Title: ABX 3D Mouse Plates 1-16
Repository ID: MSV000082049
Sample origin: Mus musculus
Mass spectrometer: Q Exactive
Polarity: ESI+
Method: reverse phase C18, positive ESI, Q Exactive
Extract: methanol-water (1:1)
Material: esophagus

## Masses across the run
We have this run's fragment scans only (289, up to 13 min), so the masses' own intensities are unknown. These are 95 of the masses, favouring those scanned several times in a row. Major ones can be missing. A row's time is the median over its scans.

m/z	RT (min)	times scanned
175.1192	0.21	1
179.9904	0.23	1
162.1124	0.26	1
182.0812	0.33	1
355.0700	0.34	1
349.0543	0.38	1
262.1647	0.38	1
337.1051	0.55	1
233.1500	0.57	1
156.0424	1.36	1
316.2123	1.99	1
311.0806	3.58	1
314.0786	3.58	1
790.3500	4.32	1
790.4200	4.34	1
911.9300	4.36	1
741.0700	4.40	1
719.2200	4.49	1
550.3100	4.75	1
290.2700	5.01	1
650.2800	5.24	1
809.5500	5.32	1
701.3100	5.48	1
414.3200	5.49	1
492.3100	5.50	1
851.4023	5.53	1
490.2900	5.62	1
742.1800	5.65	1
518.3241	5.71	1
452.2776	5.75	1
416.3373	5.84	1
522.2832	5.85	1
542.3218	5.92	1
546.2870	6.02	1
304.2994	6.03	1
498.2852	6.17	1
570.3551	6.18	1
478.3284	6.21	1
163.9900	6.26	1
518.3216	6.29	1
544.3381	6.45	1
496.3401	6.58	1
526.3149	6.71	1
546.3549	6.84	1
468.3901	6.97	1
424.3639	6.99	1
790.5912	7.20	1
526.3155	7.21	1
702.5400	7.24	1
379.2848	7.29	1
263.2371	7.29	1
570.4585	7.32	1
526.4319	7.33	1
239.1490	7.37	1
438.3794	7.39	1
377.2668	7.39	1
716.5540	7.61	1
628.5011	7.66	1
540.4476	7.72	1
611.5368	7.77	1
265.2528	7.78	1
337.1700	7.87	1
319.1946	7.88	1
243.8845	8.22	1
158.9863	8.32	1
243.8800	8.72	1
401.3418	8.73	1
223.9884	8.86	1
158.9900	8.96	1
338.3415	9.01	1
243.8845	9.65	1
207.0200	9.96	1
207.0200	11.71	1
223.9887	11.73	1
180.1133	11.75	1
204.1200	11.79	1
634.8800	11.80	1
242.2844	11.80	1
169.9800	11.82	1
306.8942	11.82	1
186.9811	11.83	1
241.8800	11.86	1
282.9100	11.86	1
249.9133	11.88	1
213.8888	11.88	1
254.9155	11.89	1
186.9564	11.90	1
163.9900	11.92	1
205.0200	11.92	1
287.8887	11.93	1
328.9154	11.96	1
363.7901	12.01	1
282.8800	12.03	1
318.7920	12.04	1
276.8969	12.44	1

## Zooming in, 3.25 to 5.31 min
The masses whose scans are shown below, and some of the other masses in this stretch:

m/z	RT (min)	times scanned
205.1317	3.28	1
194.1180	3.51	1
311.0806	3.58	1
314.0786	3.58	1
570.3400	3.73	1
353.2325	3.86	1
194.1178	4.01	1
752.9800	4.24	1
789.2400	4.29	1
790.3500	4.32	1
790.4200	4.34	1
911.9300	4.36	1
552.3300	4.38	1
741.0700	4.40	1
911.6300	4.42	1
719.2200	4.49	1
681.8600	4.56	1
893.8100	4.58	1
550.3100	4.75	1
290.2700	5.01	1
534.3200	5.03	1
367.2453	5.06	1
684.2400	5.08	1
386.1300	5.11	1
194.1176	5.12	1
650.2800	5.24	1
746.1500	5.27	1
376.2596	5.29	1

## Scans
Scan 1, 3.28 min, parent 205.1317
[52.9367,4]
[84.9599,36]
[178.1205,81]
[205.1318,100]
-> Best ion formula, uncertain: C10H18N2NaO+. This scan alone may not settle the call.
Peak formulas, by exact mass: 178.1205: C9H17NNaO+; 205.1318: C10H18N2NaO+ precursor

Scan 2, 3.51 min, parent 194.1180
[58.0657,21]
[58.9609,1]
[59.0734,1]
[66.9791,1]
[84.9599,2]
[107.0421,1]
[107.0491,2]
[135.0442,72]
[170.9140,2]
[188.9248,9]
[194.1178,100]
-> Tentatively (4-carboxyphenyl)methyl-trimethylazanium, C[N+](C)(C)Cc1ccc(C(=O)O)cc1 (C11H16NO2, [M]+).
Peak formulas, by exact mass: 58.0657: C3H8N+; 135.0442: C8H7O2+; 194.1178: C11H16NO2+ precursor
Ranked candidates for C11H16NO2 [M]+: 0.57 (4-carboxyphenyl)methyl-trimethylazanium, C[N+](C)(C)Cc1ccc(C(=O)O)cc1; 0.06 (3-carboxyphenyl)methyl-trimethylazanium, C[N+](C)(C)Cc1cccc(C(=O)O)c1; 0.37 other

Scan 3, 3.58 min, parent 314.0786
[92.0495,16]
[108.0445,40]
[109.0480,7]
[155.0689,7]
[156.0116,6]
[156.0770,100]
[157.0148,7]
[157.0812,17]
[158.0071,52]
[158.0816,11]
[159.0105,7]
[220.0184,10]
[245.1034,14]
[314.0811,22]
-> By mass alone: 158.0816 C7H12NO3+, 156.0770 C6H10N3O2+, 108.0445 C6H6NO+, 92.0495 C6H6N+. Formula: undetermined. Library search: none.

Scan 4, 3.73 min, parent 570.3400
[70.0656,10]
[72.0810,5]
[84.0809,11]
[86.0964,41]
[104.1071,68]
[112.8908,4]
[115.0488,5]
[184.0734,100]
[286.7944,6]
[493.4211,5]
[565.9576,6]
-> Tentatively the lipid LPC 18:1;O3 (C26H52NO10P, [M+H]+).
Peak formulas, by exact mass: 70.0656: C4H8N+; 72.0810: C4H10N+; 84.0809: C5H10N+; 86.0964: C5H12N+; 104.1071: C5H14NO+; 184.0734: C5H15NO4P+

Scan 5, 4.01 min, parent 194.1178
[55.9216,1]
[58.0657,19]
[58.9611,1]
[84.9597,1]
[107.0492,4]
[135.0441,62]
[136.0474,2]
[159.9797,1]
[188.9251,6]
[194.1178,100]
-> Tentatively (4-carboxyphenyl)methyl-trimethylazanium, C[N+](C)(C)Cc1ccc(C(=O)O)cc1 (C11H16NO2, [M]+).
Peak formulas, by exact mass: 58.0657: C3H8N+; 107.0492: C7H7O+; 135.0441: C8H7O2+; 194.1178: C11H16NO2+ precursor
Ranked candidates for C11H16NO2 [M]+: 0.57 (4-carboxyphenyl)methyl-trimethylazanium, C[N+](C)(C)Cc1ccc(C(=O)O)cc1; 0.06 (3-carboxyphenyl)methyl-trimethylazanium, C[N+](C)(C)Cc1cccc(C(=O)O)c1; 0.37 other

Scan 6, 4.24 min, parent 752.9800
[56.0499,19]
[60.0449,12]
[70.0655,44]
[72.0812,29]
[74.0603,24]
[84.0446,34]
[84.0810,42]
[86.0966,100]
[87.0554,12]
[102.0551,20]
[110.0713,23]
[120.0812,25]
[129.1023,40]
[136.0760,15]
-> By mass alone: 136.0760 C8H10NO+, 129.1023 C6H13N2O+, 120.0812 C8H10N+, 110.0713 C5H8N3+, 102.0551 C4H8NO2+, 87.0554 C3H7N2O+, 86.0966 C5H12N+, 84.0810 C5H10N+, 84.0446 C4H6NO+, 74.0603 C3H8NO+, 72.0812 C4H10N+, 70.0655 C4H8N+, 60.0449 C2H6NO+, 56.0499 C3H6N+. Formula: undetermined. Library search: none.

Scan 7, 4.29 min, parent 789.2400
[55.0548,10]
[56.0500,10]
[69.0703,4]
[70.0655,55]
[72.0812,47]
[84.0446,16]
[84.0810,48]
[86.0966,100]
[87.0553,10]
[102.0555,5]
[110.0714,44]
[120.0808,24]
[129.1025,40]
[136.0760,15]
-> By mass alone: 136.0760 C8H10NO+, 129.1025 C6H13N2O+, 120.0808 C8H10N+, 110.0714 C5H8N3+, 87.0553 C3H7N2O+, 86.0966 C5H12N+, 84.0810 C5H10N+, 84.0446 C4H6NO+, 72.0812 C4H10N+, 70.0655 C4H8N+, 56.0500 C3H6N+, 55.0548 C4H7+. Formula: undetermined. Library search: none.

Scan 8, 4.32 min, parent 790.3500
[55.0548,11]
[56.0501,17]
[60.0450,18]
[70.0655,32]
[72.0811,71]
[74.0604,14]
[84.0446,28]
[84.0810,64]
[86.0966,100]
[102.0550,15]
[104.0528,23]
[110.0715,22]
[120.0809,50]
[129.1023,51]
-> By mass alone: 129.1023 C6H13N2O+, 120.0809 C8H10N+, 110.0715 C5H8N3+, 102.0550 C4H8NO2+, 86.0966 C5H12N+, 84.0810 C5H10N+, 84.0446 C4H6NO+, 74.0604 C3H8NO+, 72.0811 C4H10N+, 70.0655 C4H8N+, 60.0450 C2H6NO+, 56.0501 C3H6N+, 55.0548 C4H7+. Formula: undetermined. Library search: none.

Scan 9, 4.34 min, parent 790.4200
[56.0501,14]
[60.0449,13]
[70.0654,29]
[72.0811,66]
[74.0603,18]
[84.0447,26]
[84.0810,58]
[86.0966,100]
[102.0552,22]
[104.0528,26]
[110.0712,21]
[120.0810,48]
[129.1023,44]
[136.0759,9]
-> By mass alone: 136.0759 C8H10NO+, 129.1023 C6H13N2O+, 120.0810 C8H10N+, 110.0712 C5H8N3+, 102.0552 C4H8NO2+, 86.0966 C5H12N+, 84.0810 C5H10N+, 84.0447 C4H6NO+, 74.0603 C3H8NO+, 72.0811 C4H10N+, 70.0654 C4H8N+, 60.0449 C2H6NO+, 56.0501 C3H6N+. Formula: undetermined. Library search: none.

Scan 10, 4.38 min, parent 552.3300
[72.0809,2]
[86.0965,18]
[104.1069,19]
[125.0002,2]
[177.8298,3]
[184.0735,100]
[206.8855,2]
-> Tentatively the lipid LPC 18:2;O2 (C26H50NO9P, [M+H]+).
Peak formulas, by exact mass: 86.0965: C5H12N+; 104.1069: C5H14NO+; 184.0735: C5H15NO4P+

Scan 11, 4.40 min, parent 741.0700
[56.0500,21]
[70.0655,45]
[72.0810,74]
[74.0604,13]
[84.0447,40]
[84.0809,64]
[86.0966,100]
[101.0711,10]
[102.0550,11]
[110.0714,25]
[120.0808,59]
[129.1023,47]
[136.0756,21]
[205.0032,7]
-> By mass alone: 136.0756 C8H10NO+, 129.1023 C6H13N2O+, 120.0808 C8H10N+, 110.0714 C5H8N3+, 102.0550 C4H8NO2+, 101.0711 C4H9N2O+, 86.0966 C5H12N+, 84.0809 C5H10N+, 84.0447 C4H6NO+, 74.0604 C3H8NO+, 72.0810 C4H10N+, 70.0655 C4H8N+, 56.0500 C3H6N+. Formula: undetermined. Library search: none.

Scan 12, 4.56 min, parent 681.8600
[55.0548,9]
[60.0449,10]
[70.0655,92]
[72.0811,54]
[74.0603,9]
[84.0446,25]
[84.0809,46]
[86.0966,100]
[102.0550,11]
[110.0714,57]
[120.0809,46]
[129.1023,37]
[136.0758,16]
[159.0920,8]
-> By mass alone: 159.0920 C10H11N2+, 136.0758 C8H10NO+, 129.1023 C6H13N2O+, 120.0809 C8H10N+, 110.0714 C5H8N3+, 102.0550 C4H8NO2+, 86.0966 C5H12N+, 84.0809 C5H10N+, 84.0446 C4H6NO+, 74.0603 C3H8NO+, 72.0811 C4H10N+, 70.0655 C4H8N+, 60.0449 C2H6NO+, 55.0548 C4H7+. Formula: undetermined. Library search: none.

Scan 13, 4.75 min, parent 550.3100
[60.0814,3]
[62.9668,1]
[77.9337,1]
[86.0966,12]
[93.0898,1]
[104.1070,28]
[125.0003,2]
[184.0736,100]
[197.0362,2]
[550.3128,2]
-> By mass alone: 104.1070 C5H14NO+, 86.0966 C5H12N+. Formula: undetermined. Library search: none.

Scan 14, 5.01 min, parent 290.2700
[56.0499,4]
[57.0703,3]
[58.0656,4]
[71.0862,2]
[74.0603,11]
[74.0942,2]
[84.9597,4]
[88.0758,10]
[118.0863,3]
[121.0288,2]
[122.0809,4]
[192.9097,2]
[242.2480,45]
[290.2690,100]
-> C16H36NO3+; most likely C16H35NO3 as [M+H]+. No structure assigned.
Peak formulas, by exact mass: 56.0499: C3H6N+; 57.0703: C4H9+; 58.0656: C3H8N+; 71.0862: C5H11+; 74.0603: C3H8NO+; 88.0758: C4H10NO+; 118.0863: C5H12NO2+; 122.0809: C4H12NO3+; 242.2480: C15H32NO+; 290.2690: C16H36NO3+ precursor
Ranked candidates for C16H35NO3 [M+H]+: 0.49 N,N-bis(2-hydroxyethyl)dodecan-1-amine oxide, CCCCCCCCCCCC[N+]([O-])(CCO)CCO; 0.51 other

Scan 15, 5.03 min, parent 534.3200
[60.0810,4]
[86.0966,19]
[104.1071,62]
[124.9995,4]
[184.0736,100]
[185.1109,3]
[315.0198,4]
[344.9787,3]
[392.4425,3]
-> Likely the lipid PC 18:2 (C26H48NO8P, [M+H]+).
Peak formulas, by exact mass: 86.0966: C5H12N+; 104.1071: C5H14NO+; 184.0736: C5H15NO4P+

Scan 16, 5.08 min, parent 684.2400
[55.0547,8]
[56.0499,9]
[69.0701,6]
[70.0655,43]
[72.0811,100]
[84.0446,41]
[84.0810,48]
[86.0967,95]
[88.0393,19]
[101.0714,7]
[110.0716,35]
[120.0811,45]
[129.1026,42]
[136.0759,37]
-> By mass alone: 136.0759 C8H10NO+, 129.1026 C6H13N2O+, 120.0811 C8H10N+, 101.0714 C4H9N2O+, 88.0393 C3H6NO2+, 86.0967 C5H12N+, 84.0810 C5H10N+, 84.0446 C4H6NO+, 72.0811 C4H10N+, 70.0655 C4H8N+, 69.0701 C5H9+, 56.0499 C3H6N+, 55.0547 C4H7+. Formula: undetermined. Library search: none.

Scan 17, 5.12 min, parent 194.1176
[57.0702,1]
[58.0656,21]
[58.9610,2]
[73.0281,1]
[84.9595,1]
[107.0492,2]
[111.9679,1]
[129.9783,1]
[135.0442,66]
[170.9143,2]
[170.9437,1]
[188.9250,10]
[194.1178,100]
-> Tentatively (4-carboxyphenyl)methyl-trimethylazanium, C[N+](C)(C)Cc1ccc(C(=O)O)cc1 (C11H16NO2, [M]+).
Peak formulas, by exact mass: 58.0656: C3H8N+; 135.0442: C8H7O2+; 194.1178: C11H16NO2+ precursor
Ranked candidates for C11H16NO2 [M]+: 0.57 (4-carboxyphenyl)methyl-trimethylazanium, C[N+](C)(C)Cc1ccc(C(=O)O)cc1; 0.06 (3-carboxyphenyl)methyl-trimethylazanium, C[N+](C)(C)Cc1cccc(C(=O)O)c1; 0.37 other

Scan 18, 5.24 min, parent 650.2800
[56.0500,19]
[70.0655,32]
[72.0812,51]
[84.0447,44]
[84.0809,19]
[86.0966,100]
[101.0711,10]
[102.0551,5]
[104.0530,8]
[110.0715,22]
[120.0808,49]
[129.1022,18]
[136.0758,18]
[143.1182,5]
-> By mass alone: 143.1182 C7H15N2O+, 136.0758 C8H10NO+, 129.1022 C6H13N2O+, 120.0808 C8H10N+, 110.0715 C5H8N3+, 102.0551 C4H8NO2+, 101.0711 C4H9N2O+, 86.0966 C5H12N+, 84.0809 C5H10N+, 84.0447 C4H6NO+, 72.0812 C4H10N+, 70.0655 C4H8N+, 56.0500 C3H6N+. Formula: undetermined. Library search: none.

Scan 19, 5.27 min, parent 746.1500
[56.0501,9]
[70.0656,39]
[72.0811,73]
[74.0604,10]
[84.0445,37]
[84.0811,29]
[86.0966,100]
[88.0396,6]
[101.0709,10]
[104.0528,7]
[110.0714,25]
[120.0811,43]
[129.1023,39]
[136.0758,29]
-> By mass alone: 136.0758 C8H10NO+, 129.1023 C6H13N2O+, 120.0811 C8H10N+, 110.0714 C5H8N3+, 101.0709 C4H9N2O+, 88.0396 C3H6NO2+, 86.0966 C5H12N+, 84.0811 C5H10N+, 84.0445 C4H6NO+, 74.0604 C3H8NO+, 72.0811 C4H10N+, 70.0656 C4H8N+, 56.0501 C3H6N+. Formula: undetermined. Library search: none.

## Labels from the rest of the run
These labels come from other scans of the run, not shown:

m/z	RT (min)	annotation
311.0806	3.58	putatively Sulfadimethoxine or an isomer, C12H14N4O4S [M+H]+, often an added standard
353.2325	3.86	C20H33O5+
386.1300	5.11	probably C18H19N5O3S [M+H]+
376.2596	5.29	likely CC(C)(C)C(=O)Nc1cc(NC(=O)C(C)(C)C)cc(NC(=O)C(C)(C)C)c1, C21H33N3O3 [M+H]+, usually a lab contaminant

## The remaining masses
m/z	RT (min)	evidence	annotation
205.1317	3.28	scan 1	tentatively C10H18N2NaO+
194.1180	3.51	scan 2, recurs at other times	tentatively (4-carboxyphenyl)methyl-trimethylazanium, C11H16NO2 [M]+, usually a lab contaminant (perhaps background, or a peak's tail)
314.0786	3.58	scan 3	unassigned
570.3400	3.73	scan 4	tentatively LPC 18:1;O3, C26H52NO10P [M+H]+
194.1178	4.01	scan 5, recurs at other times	tentatively (4-carboxyphenyl)methyl-trimethylazanium, C11H16NO2 [M]+, usually a lab contaminant (perhaps background, or a peak's tail)
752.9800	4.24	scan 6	unassigned
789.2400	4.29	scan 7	unassigned
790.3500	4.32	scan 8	unassigned
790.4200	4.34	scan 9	unassigned
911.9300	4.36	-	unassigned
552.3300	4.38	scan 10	tentatively LPC 18:2;O2, C26H50NO9P [M+H]+
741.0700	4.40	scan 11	unassigned
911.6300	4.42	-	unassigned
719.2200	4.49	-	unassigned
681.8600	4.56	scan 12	unassigned
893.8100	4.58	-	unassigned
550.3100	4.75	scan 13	unassigned
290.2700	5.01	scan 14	probably C16H35NO3 [M+H]+
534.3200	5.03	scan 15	likely PC 18:2, C26H48NO8P [M+H]+
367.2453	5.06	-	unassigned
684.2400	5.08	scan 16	unassigned
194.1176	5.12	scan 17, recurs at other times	tentatively (4-carboxyphenyl)methyl-trimethylazanium, C11H16NO2 [M]+, usually a lab contaminant (perhaps background, or a peak's tail)
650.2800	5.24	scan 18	unassigned
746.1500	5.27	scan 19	unassigned